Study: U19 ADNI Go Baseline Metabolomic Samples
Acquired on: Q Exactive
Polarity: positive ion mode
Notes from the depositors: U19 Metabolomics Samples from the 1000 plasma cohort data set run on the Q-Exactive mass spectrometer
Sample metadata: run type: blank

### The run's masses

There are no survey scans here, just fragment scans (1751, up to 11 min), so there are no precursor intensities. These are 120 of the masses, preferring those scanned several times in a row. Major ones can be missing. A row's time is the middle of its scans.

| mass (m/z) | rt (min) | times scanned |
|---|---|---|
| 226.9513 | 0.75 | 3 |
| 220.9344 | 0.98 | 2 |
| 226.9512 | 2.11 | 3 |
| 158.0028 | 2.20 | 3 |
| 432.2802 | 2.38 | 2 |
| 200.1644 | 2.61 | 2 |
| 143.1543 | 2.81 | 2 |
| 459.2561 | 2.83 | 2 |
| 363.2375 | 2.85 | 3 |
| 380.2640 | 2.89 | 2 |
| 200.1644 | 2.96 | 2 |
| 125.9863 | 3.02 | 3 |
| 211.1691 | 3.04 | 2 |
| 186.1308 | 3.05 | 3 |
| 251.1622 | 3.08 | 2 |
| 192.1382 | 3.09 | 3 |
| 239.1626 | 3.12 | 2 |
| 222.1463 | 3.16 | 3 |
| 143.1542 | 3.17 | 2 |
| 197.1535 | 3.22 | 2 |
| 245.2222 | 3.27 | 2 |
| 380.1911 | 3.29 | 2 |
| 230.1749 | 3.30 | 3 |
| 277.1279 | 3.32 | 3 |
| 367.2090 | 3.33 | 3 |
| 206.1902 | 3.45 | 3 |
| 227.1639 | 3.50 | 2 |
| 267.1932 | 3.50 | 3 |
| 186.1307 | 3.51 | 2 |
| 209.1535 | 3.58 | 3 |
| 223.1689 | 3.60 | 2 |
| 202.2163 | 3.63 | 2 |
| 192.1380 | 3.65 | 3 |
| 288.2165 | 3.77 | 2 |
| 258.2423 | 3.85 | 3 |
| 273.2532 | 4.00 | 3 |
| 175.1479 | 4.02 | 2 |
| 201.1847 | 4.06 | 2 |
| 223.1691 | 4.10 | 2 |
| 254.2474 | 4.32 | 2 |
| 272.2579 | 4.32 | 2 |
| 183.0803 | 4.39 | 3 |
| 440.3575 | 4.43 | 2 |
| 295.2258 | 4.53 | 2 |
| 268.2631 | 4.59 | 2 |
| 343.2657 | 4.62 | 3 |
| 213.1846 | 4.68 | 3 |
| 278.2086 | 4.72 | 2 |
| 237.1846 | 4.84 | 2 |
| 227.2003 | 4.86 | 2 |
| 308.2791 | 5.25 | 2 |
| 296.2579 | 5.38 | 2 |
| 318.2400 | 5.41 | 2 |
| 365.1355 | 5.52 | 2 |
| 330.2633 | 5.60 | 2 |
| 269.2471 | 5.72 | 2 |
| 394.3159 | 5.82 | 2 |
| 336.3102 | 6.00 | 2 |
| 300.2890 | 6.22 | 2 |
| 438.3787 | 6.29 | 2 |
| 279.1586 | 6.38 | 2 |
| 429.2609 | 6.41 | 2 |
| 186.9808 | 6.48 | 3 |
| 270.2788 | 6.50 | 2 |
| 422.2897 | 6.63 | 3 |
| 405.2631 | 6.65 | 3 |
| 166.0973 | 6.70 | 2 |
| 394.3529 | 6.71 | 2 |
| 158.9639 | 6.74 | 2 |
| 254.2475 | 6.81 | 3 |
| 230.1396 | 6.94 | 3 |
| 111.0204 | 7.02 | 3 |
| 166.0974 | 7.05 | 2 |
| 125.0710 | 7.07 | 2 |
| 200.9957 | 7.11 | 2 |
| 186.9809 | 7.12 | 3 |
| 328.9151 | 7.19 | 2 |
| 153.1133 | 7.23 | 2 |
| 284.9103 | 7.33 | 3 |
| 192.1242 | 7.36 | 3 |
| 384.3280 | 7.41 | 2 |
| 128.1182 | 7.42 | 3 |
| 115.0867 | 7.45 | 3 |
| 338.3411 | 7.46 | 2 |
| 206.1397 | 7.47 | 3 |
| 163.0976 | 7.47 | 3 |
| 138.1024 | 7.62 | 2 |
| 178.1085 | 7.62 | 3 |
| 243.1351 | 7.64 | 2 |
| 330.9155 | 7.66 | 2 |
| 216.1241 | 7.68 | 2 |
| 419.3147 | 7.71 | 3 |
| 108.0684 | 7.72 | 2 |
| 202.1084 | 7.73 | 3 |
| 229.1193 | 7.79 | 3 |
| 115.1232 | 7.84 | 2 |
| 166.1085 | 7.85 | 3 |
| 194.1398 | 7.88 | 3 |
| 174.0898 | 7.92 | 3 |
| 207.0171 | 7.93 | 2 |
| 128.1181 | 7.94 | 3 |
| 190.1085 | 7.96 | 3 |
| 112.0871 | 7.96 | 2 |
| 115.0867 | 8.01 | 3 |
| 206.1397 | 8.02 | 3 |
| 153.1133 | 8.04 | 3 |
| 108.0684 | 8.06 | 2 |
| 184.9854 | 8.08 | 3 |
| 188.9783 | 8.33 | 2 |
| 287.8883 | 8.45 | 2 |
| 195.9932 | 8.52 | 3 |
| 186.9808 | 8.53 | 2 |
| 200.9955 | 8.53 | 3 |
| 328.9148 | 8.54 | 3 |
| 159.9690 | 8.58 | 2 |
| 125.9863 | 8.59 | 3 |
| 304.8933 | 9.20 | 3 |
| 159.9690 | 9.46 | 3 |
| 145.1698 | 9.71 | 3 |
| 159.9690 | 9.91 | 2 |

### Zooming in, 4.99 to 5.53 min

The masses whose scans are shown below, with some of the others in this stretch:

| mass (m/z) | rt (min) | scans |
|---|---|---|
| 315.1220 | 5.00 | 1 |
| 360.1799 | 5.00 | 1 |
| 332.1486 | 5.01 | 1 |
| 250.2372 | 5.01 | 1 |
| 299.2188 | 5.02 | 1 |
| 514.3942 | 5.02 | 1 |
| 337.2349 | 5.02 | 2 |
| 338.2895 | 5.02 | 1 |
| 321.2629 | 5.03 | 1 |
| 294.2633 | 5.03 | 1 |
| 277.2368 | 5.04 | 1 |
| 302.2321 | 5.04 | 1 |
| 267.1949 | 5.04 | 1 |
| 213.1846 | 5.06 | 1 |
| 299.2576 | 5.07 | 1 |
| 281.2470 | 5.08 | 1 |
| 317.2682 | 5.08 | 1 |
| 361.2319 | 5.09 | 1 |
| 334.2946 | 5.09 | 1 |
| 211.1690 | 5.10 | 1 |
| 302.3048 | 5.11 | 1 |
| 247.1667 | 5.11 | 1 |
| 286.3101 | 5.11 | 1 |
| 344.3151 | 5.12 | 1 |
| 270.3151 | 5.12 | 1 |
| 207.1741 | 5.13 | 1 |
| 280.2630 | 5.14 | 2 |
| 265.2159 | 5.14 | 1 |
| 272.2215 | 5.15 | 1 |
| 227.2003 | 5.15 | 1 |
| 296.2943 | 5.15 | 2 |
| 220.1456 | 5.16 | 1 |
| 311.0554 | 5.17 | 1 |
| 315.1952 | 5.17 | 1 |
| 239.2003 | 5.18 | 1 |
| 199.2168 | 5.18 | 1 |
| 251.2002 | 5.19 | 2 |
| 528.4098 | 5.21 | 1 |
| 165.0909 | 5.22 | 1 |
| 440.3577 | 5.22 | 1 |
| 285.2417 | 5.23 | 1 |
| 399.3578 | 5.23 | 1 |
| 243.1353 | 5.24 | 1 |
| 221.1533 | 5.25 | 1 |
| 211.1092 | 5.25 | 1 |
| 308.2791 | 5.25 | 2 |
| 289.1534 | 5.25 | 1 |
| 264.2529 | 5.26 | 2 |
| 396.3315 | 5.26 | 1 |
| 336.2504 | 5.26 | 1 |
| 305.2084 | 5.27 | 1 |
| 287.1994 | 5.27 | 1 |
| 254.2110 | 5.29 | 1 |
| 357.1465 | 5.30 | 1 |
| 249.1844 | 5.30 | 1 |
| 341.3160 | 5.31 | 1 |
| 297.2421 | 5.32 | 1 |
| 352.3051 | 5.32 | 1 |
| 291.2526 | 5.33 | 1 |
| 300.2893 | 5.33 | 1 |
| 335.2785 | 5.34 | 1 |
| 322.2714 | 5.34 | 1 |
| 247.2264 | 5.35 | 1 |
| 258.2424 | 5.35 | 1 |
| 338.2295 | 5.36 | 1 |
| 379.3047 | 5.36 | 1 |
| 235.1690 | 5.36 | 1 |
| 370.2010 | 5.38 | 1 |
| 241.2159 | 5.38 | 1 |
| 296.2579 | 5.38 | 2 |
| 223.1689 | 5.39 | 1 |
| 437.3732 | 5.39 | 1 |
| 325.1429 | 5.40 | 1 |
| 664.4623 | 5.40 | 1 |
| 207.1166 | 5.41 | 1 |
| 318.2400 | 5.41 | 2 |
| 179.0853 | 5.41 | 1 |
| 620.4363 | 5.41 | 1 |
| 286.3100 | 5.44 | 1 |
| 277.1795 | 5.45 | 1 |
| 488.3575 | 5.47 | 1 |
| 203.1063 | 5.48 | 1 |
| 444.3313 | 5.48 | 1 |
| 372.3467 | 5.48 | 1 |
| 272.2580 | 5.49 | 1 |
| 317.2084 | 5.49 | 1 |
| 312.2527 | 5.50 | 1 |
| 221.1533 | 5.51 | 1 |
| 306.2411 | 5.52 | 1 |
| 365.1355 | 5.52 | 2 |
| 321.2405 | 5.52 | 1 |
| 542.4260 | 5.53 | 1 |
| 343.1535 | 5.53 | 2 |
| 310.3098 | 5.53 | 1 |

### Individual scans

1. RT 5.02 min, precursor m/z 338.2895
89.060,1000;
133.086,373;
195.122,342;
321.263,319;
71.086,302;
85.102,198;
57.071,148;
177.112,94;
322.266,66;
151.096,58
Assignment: Likely formula C17H36O5 ([M+NH4]+, ion C17H40NO5+). Class: Organooxygen compounds.
Structure candidates for C17H36O5 [M+NH4]+, most likely first:
2-[2-[2-(2-nonoxyethoxy)ethoxy]ethoxy]ethanol, CCCCCCCCCOCCOCCOCCOCCO (29%)
2-[2-[2-[2-(7-methyloctoxy)ethoxy]ethoxy]ethoxy]ethanol, CC(C)CCCCCCOCCOCCOCCOCCO (18%)
2-[2-[2-[2-(6-methyloctoxy)ethoxy]ethoxy]ethoxy]ethanol, CCC(C)CCCCCOCCOCCOCCOCCO (9%)
none of these (44%)

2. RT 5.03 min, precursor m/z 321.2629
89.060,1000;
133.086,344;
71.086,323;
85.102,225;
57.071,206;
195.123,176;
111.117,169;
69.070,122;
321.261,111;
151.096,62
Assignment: Elutes with scan 1, and the two masses fit one molecule, C17H36O5, as [M+NH4]+ there and [M+H]+ here. That would make the ion C17H37O5+.

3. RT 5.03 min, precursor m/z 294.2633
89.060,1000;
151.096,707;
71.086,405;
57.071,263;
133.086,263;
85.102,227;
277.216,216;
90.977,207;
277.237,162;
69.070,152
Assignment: Peaks explained: 151.096 C6H15O4+, 71.086 C5H11+. Likely formula C15H32O4 ([M+NH4]+, ion C15H36NO4+). Class: Organooxygen compounds.
Structure candidates for C15H32O4 [M+NH4]+, most likely first:
2-[2-(2-nonoxyethoxy)ethoxy]ethanol, CCCCCCCCCOCCOCCOCCO (49%)
2-[2-[2-(7-methyloctoxy)ethoxy]ethoxy]ethanol, CC(C)CCCCCCOCCOCCOCCO (4%)
2-[2-[2-(6-methyloctoxy)ethoxy]ethoxy]ethanol, CCC(C)CCCCCOCCOCCOCCO (4%)
none of these (43%)

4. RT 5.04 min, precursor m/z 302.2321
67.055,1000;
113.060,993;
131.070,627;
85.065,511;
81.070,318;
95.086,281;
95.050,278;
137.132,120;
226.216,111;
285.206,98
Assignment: Likely formula C16H28O4 ([M+NH4]+, ion C16H32NO4+).

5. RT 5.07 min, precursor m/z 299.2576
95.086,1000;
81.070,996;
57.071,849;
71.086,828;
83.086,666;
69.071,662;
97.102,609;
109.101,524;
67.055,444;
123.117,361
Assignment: Peaks explained: 95.086 C7H11+, 81.070 C6H9+, 57.071 C4H9+. Ion formula C18H35O3+; adduct and structure open. Class: Fatty Acyls.

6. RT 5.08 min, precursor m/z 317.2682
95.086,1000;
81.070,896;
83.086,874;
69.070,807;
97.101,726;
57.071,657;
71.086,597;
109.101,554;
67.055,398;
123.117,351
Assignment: Tentative: 9,10-Dihydroxystearic acid (C18H36O4, [M+H]+), C(CCCCCC)CC(O)C(O)CCCCCCCC(=O)O, or a close isomer. Lipid shorthand: FA 18:0;O2. Chain, branch and double-bond positions are not determined.

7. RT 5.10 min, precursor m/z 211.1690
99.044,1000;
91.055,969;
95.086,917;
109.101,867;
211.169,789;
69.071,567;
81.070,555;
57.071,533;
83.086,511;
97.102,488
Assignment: Likely formula C13H22O2 ([M+H]+, ion C13H23O2+).

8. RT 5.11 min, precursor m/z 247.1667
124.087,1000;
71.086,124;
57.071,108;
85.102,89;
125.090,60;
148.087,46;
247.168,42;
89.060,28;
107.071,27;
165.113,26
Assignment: Best ion formula, uncertain: C12H19N6+. This spectrum alone may not be enough to confirm it.

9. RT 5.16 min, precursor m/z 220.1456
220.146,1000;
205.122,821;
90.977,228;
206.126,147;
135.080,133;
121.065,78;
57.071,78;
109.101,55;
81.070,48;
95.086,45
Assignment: Small ions: 135.080 C9H11O+, 121.065 C8H9O+, 109.101 C8H13+, 95.086 C7H11+, 81.070 C6H9+.

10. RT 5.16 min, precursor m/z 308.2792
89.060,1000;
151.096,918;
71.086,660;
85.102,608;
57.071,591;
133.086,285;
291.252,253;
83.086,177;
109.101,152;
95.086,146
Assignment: Peaks explained: 151.096 C6H15O4+, 109.101 C8H13+, 85.102 C6H13+, 83.086 C6H11+, 71.086 C5H11+, 57.071 C4H9+. Likely formula C16H34O4 ([M+NH4]+, ion C16H38NO4+). Class: Organooxygen compounds.
Structure candidates for C16H34O4 [M+NH4]+, most likely first:
2-[2-(2-decoxyethoxy)ethoxy]ethanol, CCCCCCCCCCOCCOCCOCCO (49%)
2-[2-[2-(8-methylnonoxy)ethoxy]ethoxy]ethanol, CC(C)CCCCCCCOCCOCCOCCO (14%)
2-[2-[2-(3-methylnonoxy)ethoxy]ethoxy]ethanol, CCCCCCC(C)CCOCCOCCOCCO (6%)
2-[2-[2-(7-methylnonoxy)ethoxy]ethoxy]ethanol, CCC(C)CCCCCCOCCOCCOCCO (4%)
none of these (27%)

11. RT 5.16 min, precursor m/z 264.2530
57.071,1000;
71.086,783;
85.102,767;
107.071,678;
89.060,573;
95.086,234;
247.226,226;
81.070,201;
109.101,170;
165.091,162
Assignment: Fragment formulas: 85.102 C6H13+, 71.086 C5H11+, 57.071 C4H9+. Likely formula C14H30O3 ([M+NH4]+, ion C14H34NO3+).
Structure candidates for C14H30O3 [M+NH4]+, most likely first:
2-(2-decoxyethoxy)ethanol, CCCCCCCCCCOCCOCCO (24%)
2-[2-(8-methylnonoxy)ethoxy]ethanol, CC(C)CCCCCCCOCCOCCO (8%)
2-[2-(7-methylnonoxy)ethoxy]ethanol, CCC(C)CCCCCCOCCOCCO (4%)
none of these (64%)

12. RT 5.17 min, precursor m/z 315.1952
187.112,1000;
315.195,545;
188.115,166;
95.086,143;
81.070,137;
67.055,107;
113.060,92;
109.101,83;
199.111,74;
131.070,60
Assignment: Likely formula C20H26O3 ([M+H]+, ion C20H27O3+). This scan alone may not settle the call.
Structure candidates for C20H26O3 [M+H]+, most likely first:
CC(C)c1ccc2c(c1)C(=O)CC1C(C)(C(=O)O)CCCC21C (35%)
CC(C)c1ccc2c(c1)C(=O)CC1C(C)(OC=O)CCCC21C (14%)
CC(C)c1ccc2c(c1)C(=O)CC1C(C)(C)CCCC21C(=O)O (6%)
CC(C)c1cc2c(cc1O)C1(C)CCCC3(C)C(=O)OC(C2)C31 (5%)
CC(C)c1c(O)ccc2c1C=CC1C(C)(C(=O)O)CCCC21C (3%)
none of these (37%)

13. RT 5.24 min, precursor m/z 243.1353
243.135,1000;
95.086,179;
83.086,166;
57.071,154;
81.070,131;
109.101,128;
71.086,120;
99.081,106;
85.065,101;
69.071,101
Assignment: [M+Na]+ of C14H20O2; best candidate, uncertain: 2,6-Di-tert-butyl-1,4-benzoquinone, CC(C)(C)C1=CC(=O)C=C(C(C)(C)C)C1=O. Another ion of the same compound would help confirm this.

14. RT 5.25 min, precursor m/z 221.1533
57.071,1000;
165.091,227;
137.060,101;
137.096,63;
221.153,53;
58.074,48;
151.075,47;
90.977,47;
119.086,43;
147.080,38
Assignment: Appears at about the same time as scan 13, and the two masses fit one molecule, C14H20O2, as [M+Na]+ there and [M+H]+ here. So this ion is probably C14H21O2+.

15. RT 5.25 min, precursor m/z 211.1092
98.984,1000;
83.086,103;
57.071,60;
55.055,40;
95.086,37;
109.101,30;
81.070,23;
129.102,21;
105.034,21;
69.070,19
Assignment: Tentatively Di-n-butyl phosphate, CCCCOP(=O)(O)OCCCC or a related isomer (C8H19O4P, [M+H]+).
Structure candidates for C8H19O4P [M+H]+, most likely first:
Di-n-butyl phosphate, CCCCOP(=O)(O)OCCCC (37%)
none of these (63%)

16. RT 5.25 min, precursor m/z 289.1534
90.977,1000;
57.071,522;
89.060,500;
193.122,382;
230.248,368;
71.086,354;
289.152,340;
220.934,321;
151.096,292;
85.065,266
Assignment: Ion formula C12H27NaO4P+; adduct and structure open. Another ion of the same compound would help confirm this.

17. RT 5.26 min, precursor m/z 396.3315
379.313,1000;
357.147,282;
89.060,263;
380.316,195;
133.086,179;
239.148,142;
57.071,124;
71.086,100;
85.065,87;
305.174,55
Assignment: Peaks explained: 133.086 C6H13O3+, 89.060 C4H9O2+, 71.086 C5H11+, 57.071 C4H9+. Likely formula C20H42O6 ([M+NH4]+, ion C20H46NO6+). Much of the strong signal is not assigned to this ion.

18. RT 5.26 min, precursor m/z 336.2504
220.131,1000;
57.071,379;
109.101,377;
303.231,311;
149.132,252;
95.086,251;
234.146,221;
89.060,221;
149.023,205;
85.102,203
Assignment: Assigned product ions: 220.131 C11H19NNaO2+, 109.101 C8H13+, 57.071 C4H9+. Best ion formula, uncertain: C18H35NNaO3+.

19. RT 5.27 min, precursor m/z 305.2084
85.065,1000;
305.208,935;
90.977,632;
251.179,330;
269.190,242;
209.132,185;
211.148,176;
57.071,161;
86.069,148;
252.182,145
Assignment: Best ion formula, uncertain: C17H30NaO3+. Another ion of the same compound would help confirm this.

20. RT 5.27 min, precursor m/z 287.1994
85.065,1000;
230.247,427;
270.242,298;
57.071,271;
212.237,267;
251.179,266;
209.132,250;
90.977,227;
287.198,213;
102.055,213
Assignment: Likely formula C19H26O2 ([M+H]+, ion C19H27O2+). This scan alone may not settle the call.

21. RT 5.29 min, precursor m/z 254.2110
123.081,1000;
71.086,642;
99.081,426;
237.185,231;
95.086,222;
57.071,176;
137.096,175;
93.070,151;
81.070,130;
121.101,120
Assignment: Ion formula C15H28NO2+; adduct and structure open.

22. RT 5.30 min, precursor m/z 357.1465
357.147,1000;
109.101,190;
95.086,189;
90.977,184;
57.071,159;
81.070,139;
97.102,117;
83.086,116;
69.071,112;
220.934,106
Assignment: Small ions: 109.101 C8H13+, 97.102 C7H13+, 95.086 C7H11+, 83.086 C6H11+, 81.070 C6H9+.

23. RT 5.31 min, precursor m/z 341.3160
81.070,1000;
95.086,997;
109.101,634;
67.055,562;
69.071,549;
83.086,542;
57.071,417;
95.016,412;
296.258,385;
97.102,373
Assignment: Candidate ion formulas, none certain: C20H41N2O2+ 0.37. Small ions: 109.101 C8H13+, 95.086 C7H11+, 83.086 C6H11+, 81.070 C6H9+, 69.071 C5H9+.

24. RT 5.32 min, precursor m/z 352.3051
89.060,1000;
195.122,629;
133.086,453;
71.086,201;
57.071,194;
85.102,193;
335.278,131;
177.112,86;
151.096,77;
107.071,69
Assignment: Assigned product ions: 195.122 C8H19O5+, 71.086 C5H11+. Tentatively 2-[2-[2-(2-decoxyethoxy)ethoxy]ethoxy]ethanol, CCCCCCCCCCOCCOCCOCCOCCO or a related isomer (C18H38O5, [M+NH4]+).

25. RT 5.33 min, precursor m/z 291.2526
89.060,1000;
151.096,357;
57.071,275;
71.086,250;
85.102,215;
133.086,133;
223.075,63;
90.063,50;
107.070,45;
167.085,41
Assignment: Comes out with scan 10, and the two masses fit one molecule, C16H34O4, as [M+NH4]+ there and [M+H]+ here. Tentatively 2-[2-(2-decoxyethoxy)ethoxy]ethanol, CCCCCCCCCCOCCOCCOCCO or a related isomer (C16H34O4, [M+H]+).

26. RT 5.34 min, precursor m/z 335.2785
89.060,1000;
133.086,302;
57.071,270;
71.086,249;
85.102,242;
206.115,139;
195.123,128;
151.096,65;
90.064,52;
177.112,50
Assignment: Elutes with scan 24, and together they fit one molecule, C18H38O5, as [M+NH4]+ there and [M+H]+ here. Fragment formulas: 195.123 C8H19O5+, 85.102 C6H13+, 71.086 C5H11+, 57.071 C4H9+. Tentatively 2-[2-[2-(2-decoxyethoxy)ethoxy]ethoxy]ethanol, CCCCCCCCCCOCCOCCOCCOCCO or a related isomer (C18H38O5, [M+H]+). Class: Organooxygen compounds.

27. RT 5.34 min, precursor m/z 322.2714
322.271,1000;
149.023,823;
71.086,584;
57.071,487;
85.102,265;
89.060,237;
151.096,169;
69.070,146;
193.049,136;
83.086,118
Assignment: Ion formula C18H37NNaO2+; adduct and structure open. Another ion of the same compound would help confirm this.

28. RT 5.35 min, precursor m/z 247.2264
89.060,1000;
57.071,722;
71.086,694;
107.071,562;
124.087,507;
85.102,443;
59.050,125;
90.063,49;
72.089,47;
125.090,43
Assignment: Tentatively 2-(2-decoxyethoxy)ethanol, CCCCCCCCCCOCCOCCO or a related isomer (C14H30O3, [M+H]+). Class: Organooxygen compounds.

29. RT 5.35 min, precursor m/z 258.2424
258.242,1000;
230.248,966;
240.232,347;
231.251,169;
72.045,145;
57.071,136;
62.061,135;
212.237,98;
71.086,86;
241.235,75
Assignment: Peaks explained: 240.232 C15H30NO+, 230.248 C14H32NO+, 212.237 C14H30N+, 72.045 C3H6NO+, 62.061 C2H8NO+, 57.071 C4H9+. Likely formula C15H31NO2 ([M+H]+, ion C15H32NO2+). Class: Carboxylic acids and derivatives.
Structure candidates for C15H31NO2 [M+H]+, most likely first:
CCCCCCCCCCCCN(C=O)CCO (in silico) (20%)
none of these (80%)

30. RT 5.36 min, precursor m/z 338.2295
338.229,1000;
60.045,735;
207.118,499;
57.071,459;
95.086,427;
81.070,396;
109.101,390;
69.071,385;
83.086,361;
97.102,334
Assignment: Best ion formula, uncertain: C17H33NNaO4+. Another ion of the same compound would help confirm this.

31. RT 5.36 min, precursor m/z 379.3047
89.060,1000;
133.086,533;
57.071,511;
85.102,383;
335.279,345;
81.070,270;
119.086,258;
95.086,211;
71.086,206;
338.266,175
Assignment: Assigned product ions: 133.086 C6H13O3+, 89.060 C4H9O2+. Best ion formula, uncertain: C20H43O6+.
Structure candidates for C20H42O6 [M+H]+, most likely first:
2-[2-[2-[2-(2-decoxyethoxy)ethoxy]ethoxy]ethoxy]ethanol, CCCCCCCCCCOCCOCCOCCOCCOCCO (33%)
none of these (67%)

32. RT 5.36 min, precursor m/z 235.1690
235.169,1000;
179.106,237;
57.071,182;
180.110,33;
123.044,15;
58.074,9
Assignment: Likely 3,5-Ditert-butyl-4-hydroxybenzaldehyde, CC(C)(C)c1cc(C=O)cc(C(C)(C)C)c1O (C15H22O2, [M+H]+).
Structure candidates for C15H22O2 [M+H]+, most likely first:
3,5-Ditert-butyl-4-hydroxybenzaldehyde, CC(C)(C)c1cc(C=O)cc(C(C)(C)C)c1O (88%)
3,5-Di-tert-butylsalicylaldehyde, CC(C)(C)c1cc(C=O)c(O)c(C(C)(C)C)c1 (6%)
none of these (6%)

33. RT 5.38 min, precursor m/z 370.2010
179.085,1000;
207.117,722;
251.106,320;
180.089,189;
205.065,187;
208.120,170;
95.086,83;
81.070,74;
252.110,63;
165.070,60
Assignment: Ion formula C22H28NO4+; adduct and structure open.

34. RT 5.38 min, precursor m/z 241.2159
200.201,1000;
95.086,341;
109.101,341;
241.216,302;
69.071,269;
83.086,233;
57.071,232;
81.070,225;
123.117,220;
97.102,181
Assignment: Assigned product ions: 109.101 C8H13+, 95.086 C7H11+. Ion formula C15H29O2+; adduct and structure open.

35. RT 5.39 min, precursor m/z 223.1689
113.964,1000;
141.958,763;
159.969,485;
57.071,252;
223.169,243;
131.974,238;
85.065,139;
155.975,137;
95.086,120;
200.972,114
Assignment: Fragment formulas: 85.065 C5H9O+, 57.071 C4H9+. Likely formula C14H22O2 ([M+H]+, ion C14H23O2+). Much of the strong signal is not assigned to this ion.

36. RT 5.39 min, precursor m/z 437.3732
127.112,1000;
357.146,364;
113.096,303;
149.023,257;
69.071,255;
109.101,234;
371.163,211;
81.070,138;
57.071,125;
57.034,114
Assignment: Small ions: 149.023 C8H5O3+, 127.112 C8H15O+, 113.096 C7H13O+, 109.101 C8H13+, 69.071 C5H9+. Often a marker: 149.023 (phthalate); isomers are possible.

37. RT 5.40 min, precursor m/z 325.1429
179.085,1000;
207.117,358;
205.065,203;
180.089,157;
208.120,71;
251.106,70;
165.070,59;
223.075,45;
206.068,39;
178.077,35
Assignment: Likely formula C20H20O4 ([M+H]+, ion C20H21O4+).

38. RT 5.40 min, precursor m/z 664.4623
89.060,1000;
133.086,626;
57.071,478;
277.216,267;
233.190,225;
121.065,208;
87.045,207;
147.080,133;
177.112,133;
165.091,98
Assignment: Likely formula C34H62O11 ([M+NH4]+, ion C34H66NO11+).
Structure candidates for C34H62O11 [M+NH4]+, most likely first:
Oxtoxynol-10, CC(C)(C)CC(C)(C)c1ccc(OCCOCCOCCOCCOCCOCCOCCOCCOCCOCCO)cc1 (48%)
CCCCCCCCc1ccc(OCCOCCOCCOCCOCCOCCOCCOCCOCCOCCO)cc1 (10%)
none of these (42%)

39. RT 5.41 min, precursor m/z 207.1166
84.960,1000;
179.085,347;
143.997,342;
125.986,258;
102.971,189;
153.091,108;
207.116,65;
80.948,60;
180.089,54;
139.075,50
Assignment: Ion formula C16H15+; adduct and structure open. This scan alone may not settle the call. Much of the strong signal is not assigned to this ion.

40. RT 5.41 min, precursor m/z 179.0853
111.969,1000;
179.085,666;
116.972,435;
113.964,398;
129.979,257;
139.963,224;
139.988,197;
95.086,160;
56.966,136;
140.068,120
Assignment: Reads as inorganic or metal-containing ion.

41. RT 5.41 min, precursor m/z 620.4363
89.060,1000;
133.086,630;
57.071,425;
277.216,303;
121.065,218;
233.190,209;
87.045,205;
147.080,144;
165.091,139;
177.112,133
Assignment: Likely formula C32H58O10 ([M+NH4]+, ion C32H62NO10+).
Structure candidates for C32H58O10 [M+NH4]+, most likely first:
Igepal CA, CC(C)(C)CC(C)(C)c1ccc(OCCOCCOCCOCCOCCOCCOCCOCCOCCO)cc1 (48%)
CCCCCCCCc1ccc(OCCOCCOCCOCCOCCOCCOCCOCCOCCO)cc1 (10%)
none of these (42%)

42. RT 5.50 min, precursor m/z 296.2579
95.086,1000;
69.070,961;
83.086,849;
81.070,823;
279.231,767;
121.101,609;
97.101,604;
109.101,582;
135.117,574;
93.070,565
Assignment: Peaks explained: 95.086 C7H11+, 83.086 C6H11+, 69.070 C5H9+. Ion formula C18H34NO2+; adduct and structure open.

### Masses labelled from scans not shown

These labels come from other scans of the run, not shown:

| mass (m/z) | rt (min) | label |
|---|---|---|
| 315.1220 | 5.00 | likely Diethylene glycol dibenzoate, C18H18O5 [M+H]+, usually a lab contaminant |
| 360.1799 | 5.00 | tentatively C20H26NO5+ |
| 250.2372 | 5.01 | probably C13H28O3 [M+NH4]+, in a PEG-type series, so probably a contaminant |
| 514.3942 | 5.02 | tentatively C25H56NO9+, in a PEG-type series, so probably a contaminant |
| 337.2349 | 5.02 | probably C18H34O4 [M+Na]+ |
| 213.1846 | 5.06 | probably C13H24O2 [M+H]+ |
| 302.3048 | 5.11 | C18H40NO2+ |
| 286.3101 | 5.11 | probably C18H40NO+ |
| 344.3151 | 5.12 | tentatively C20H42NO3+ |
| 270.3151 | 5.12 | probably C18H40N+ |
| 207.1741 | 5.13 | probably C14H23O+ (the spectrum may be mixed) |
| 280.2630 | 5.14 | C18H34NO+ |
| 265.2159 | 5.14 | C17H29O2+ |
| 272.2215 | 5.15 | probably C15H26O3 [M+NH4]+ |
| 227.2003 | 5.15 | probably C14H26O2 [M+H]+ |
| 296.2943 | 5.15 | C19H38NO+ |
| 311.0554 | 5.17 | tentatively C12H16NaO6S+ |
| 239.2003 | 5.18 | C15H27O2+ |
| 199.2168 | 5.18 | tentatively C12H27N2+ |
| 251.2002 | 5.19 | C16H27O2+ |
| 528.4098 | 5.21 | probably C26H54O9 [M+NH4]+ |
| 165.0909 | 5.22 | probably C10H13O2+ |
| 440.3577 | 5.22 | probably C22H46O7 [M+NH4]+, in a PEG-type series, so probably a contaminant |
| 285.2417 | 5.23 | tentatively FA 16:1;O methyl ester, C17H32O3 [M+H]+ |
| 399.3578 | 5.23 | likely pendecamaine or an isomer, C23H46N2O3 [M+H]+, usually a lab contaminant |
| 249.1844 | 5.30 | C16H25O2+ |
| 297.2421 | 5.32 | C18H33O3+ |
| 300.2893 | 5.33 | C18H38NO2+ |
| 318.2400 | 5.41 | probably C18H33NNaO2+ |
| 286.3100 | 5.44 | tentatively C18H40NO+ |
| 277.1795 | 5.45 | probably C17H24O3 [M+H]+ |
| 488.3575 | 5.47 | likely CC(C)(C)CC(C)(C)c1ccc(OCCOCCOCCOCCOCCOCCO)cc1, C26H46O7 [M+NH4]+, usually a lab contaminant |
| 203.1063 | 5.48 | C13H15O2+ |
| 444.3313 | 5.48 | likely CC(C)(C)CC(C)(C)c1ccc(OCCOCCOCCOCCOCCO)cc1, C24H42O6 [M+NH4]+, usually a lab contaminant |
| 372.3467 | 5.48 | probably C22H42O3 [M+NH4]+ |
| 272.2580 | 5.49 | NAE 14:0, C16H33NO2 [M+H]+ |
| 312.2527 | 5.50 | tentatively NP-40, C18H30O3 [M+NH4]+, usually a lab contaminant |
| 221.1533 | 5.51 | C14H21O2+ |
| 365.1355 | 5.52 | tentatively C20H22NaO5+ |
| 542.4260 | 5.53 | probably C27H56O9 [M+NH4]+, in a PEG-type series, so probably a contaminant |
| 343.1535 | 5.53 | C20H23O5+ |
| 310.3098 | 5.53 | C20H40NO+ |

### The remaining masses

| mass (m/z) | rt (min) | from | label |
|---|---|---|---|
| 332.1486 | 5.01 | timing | probably [M+NH4]+ of the molecule that gives 315.1220 (likely Diethylene glycol dibenzoate), usually a lab contaminant |
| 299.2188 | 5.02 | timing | probably [M+Na]+ of the molecule that gives 294.2633 (C15H32O4), in a PEG-type series, so probably a contaminant |
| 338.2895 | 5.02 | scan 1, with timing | probably [M+NH4]+ of the molecule that gives 321.2629 (C17H36O5) |
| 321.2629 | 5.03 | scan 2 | probably C17H36O5 [M+H]+ |
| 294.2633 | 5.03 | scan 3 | probably C15H32O4 [M+NH4]+, in a PEG-type series, so probably a contaminant |
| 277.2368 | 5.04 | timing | probably [M+H]+ of the molecule that gives 294.2633 (C15H32O4), in a PEG-type series, so probably a contaminant |
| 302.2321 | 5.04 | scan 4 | probably C16H28O4 [M+NH4]+ |
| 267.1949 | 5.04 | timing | probably [M+H-H2O]+ of the molecule that gives 302.2321 (C16H28O4) |
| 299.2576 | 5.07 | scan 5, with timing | probably [M+H-H2O]+ of the molecule that gives 317.2682 (tentatively 9,10-Dihydroxystearic acid or an isomer) |
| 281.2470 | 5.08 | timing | probably [M+H-2H2O]+ of the molecule that gives 317.2682 (tentatively 9,10-Dihydroxystearic acid or an isomer) |
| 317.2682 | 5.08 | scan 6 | tentatively 9,10-Dihydroxystearic acid or an isomer, C18H36O4 [M+H]+ |
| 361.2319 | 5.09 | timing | probably [M+2Na-H]+ of the molecule that gives 317.2682 (tentatively 9,10-Dihydroxystearic acid or an isomer) |
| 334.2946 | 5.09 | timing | probably [M+NH4]+ of the molecule that gives 317.2682 (tentatively 9,10-Dihydroxystearic acid or an isomer) |
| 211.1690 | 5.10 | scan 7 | probably C13H22O2 [M+H]+ |
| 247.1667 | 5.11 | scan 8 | tentatively C12H19N6+ |
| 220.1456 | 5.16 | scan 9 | unassigned |
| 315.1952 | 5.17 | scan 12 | probably C20H26O3 [M+H]+ |
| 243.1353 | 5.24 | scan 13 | tentatively 2,6-Di-tert-butyl-1,4-benzoquinone, C14H20O2 [M+Na]+, usually a lab contaminant |
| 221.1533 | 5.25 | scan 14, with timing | probably [M+H]+ of the molecule that gives 243.1353 (tentatively 2,6-Di-tert-butyl-1,4-benzoquinone), usually a lab contaminant |
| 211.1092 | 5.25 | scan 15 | tentatively Di-n-butyl phosphate or an isomer, C8H19O4P [M+H]+, usually a lab contaminant |
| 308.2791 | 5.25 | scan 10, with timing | probably [M+NH4]+ of the molecule that gives 291.2526 (tentatively 2-[2-(2-decoxyethoxy)ethoxy]ethanol or an isomer), usually a lab contaminant |
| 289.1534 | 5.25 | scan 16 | probably C12H27NaO4P+ |
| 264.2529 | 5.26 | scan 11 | probably C14H30O3 [M+NH4]+, in a PEG-type series, so probably a contaminant |
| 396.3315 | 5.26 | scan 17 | probably C20H42O6 [M+NH4]+ (the spectrum may be mixed), in a PEG-type series, so probably a contaminant |
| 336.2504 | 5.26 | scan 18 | tentatively C18H35NNaO3+ |
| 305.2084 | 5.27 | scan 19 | tentatively C17H30NaO3+ |
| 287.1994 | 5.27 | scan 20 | probably C19H26O2 [M+H]+ |
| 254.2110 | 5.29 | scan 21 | C15H28NO2+ |
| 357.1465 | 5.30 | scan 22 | unassigned |
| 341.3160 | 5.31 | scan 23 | unassigned |
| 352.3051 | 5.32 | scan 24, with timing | probably [M+NH4]+ of the molecule that gives 335.2785 (C18H38O5), usually a lab contaminant |
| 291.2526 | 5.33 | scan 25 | tentatively 2-[2-(2-decoxyethoxy)ethoxy]ethanol or an isomer, C16H34O4 [M+H]+, usually a lab contaminant |
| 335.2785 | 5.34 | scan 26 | tentatively 2-[2-[2-(2-decoxyethoxy)ethoxy]ethoxy]ethanol or an isomer, C18H38O5 [M+H]+, usually a lab contaminant |
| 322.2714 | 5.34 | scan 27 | probably C18H37NNaO2+ |
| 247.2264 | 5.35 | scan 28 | tentatively 2-(2-decoxyethoxy)ethanol or an isomer, C14H30O3 [M+H]+, usually a lab contaminant |
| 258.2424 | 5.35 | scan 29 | probably C15H31NO2 [M+H]+ |
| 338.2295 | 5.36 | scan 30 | tentatively C17H33NNaO4+ |
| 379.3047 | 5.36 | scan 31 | tentatively C20H43O6+ |
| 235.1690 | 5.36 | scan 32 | likely 3,5-Ditert-butyl-4-hydroxybenzaldehyde, C15H22O2 [M+H]+, usually a lab contaminant |
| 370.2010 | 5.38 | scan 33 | C22H28NO4+ |
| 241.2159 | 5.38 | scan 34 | C15H29O2+ |
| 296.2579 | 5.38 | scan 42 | C18H34NO2+ |
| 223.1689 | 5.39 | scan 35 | probably C14H22O2 [M+H]+ (the spectrum may be mixed) |
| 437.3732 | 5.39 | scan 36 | unassigned |
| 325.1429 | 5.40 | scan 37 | probably C20H20O4 [M+H]+ |
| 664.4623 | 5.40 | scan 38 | probably C34H62O11 [M+NH4]+ |
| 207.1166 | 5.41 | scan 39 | probably C16H15+ (the spectrum may be mixed) |
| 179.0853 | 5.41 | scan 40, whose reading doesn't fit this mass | unassigned |
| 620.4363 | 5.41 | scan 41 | probably C32H58O10 [M+NH4]+ |
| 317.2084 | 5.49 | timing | probably [M+Na]+ of the molecule that gives 312.2527 (tentatively NP-40), usually a lab contaminant |
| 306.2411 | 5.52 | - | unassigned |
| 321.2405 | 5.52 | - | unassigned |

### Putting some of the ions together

- At 5.00 min, 2 masses probably come from one molecule, likely Diethylene glycol dibenzoate (C18H18O5), usually a lab contaminant: 315.1220 [M+H]+ and 332.1486 [M+NH4]+.
- At 5.03 min, 2 masses probably come from one molecule, C17H36O5: 321.2629 [M+H]+ and 338.2895 [M+NH4]+.
- At 5.03 min, 3 masses probably come from one molecule, C15H32O4, in a PEG-type series, so probably a contaminant: 294.2633 [M+NH4]+, 277.2368 [M+H]+ and 299.2188 [M+Na]+.
- At 5.04 min, 2 masses probably come from one molecule, C16H28O4: 302.2321 [M+NH4]+ and 267.1949 [M+H-H2O]+.
- At 5.08 min, 5 masses probably come from one molecule, tentatively 9,10-Dihydroxystearic acid or an isomer (C18H36O4): 317.2682 [M+H]+, 334.2946 [M+NH4]+, 299.2576 [M+H-H2O]+, 281.2470 [M+H-2H2O]+ and 361.2319 [M+2Na-H]+.
- At 5.24 min, 2 masses probably come from one molecule, tentatively 2,6-Di-tert-butyl-1,4-benzoquinone (C14H20O2), usually a lab contaminant: 243.1353 [M+Na]+ and 221.1533 [M+H]+.
- At 5.33 min, 2 masses probably come from one molecule, tentatively 2-[2-(2-decoxyethoxy)ethoxy]ethanol or an isomer (C16H34O4), usually a lab contaminant: 291.2526 [M+H]+ and 308.2791 [M+NH4]+.
- At 5.34 min, 2 masses probably come from one molecule, tentatively 2-[2-[2-(2-decoxyethoxy)ethoxy]ethoxy]ethanol or an isomer (C18H38O5), usually a lab contaminant: 335.2785 [M+H]+ and 352.3051 [M+NH4]+.
- At 5.50 min, 2 masses probably come from one molecule, tentatively NP-40 (C18H30O3), usually a lab contaminant: 312.2527 [M+NH4]+ and 317.2084 [M+Na]+.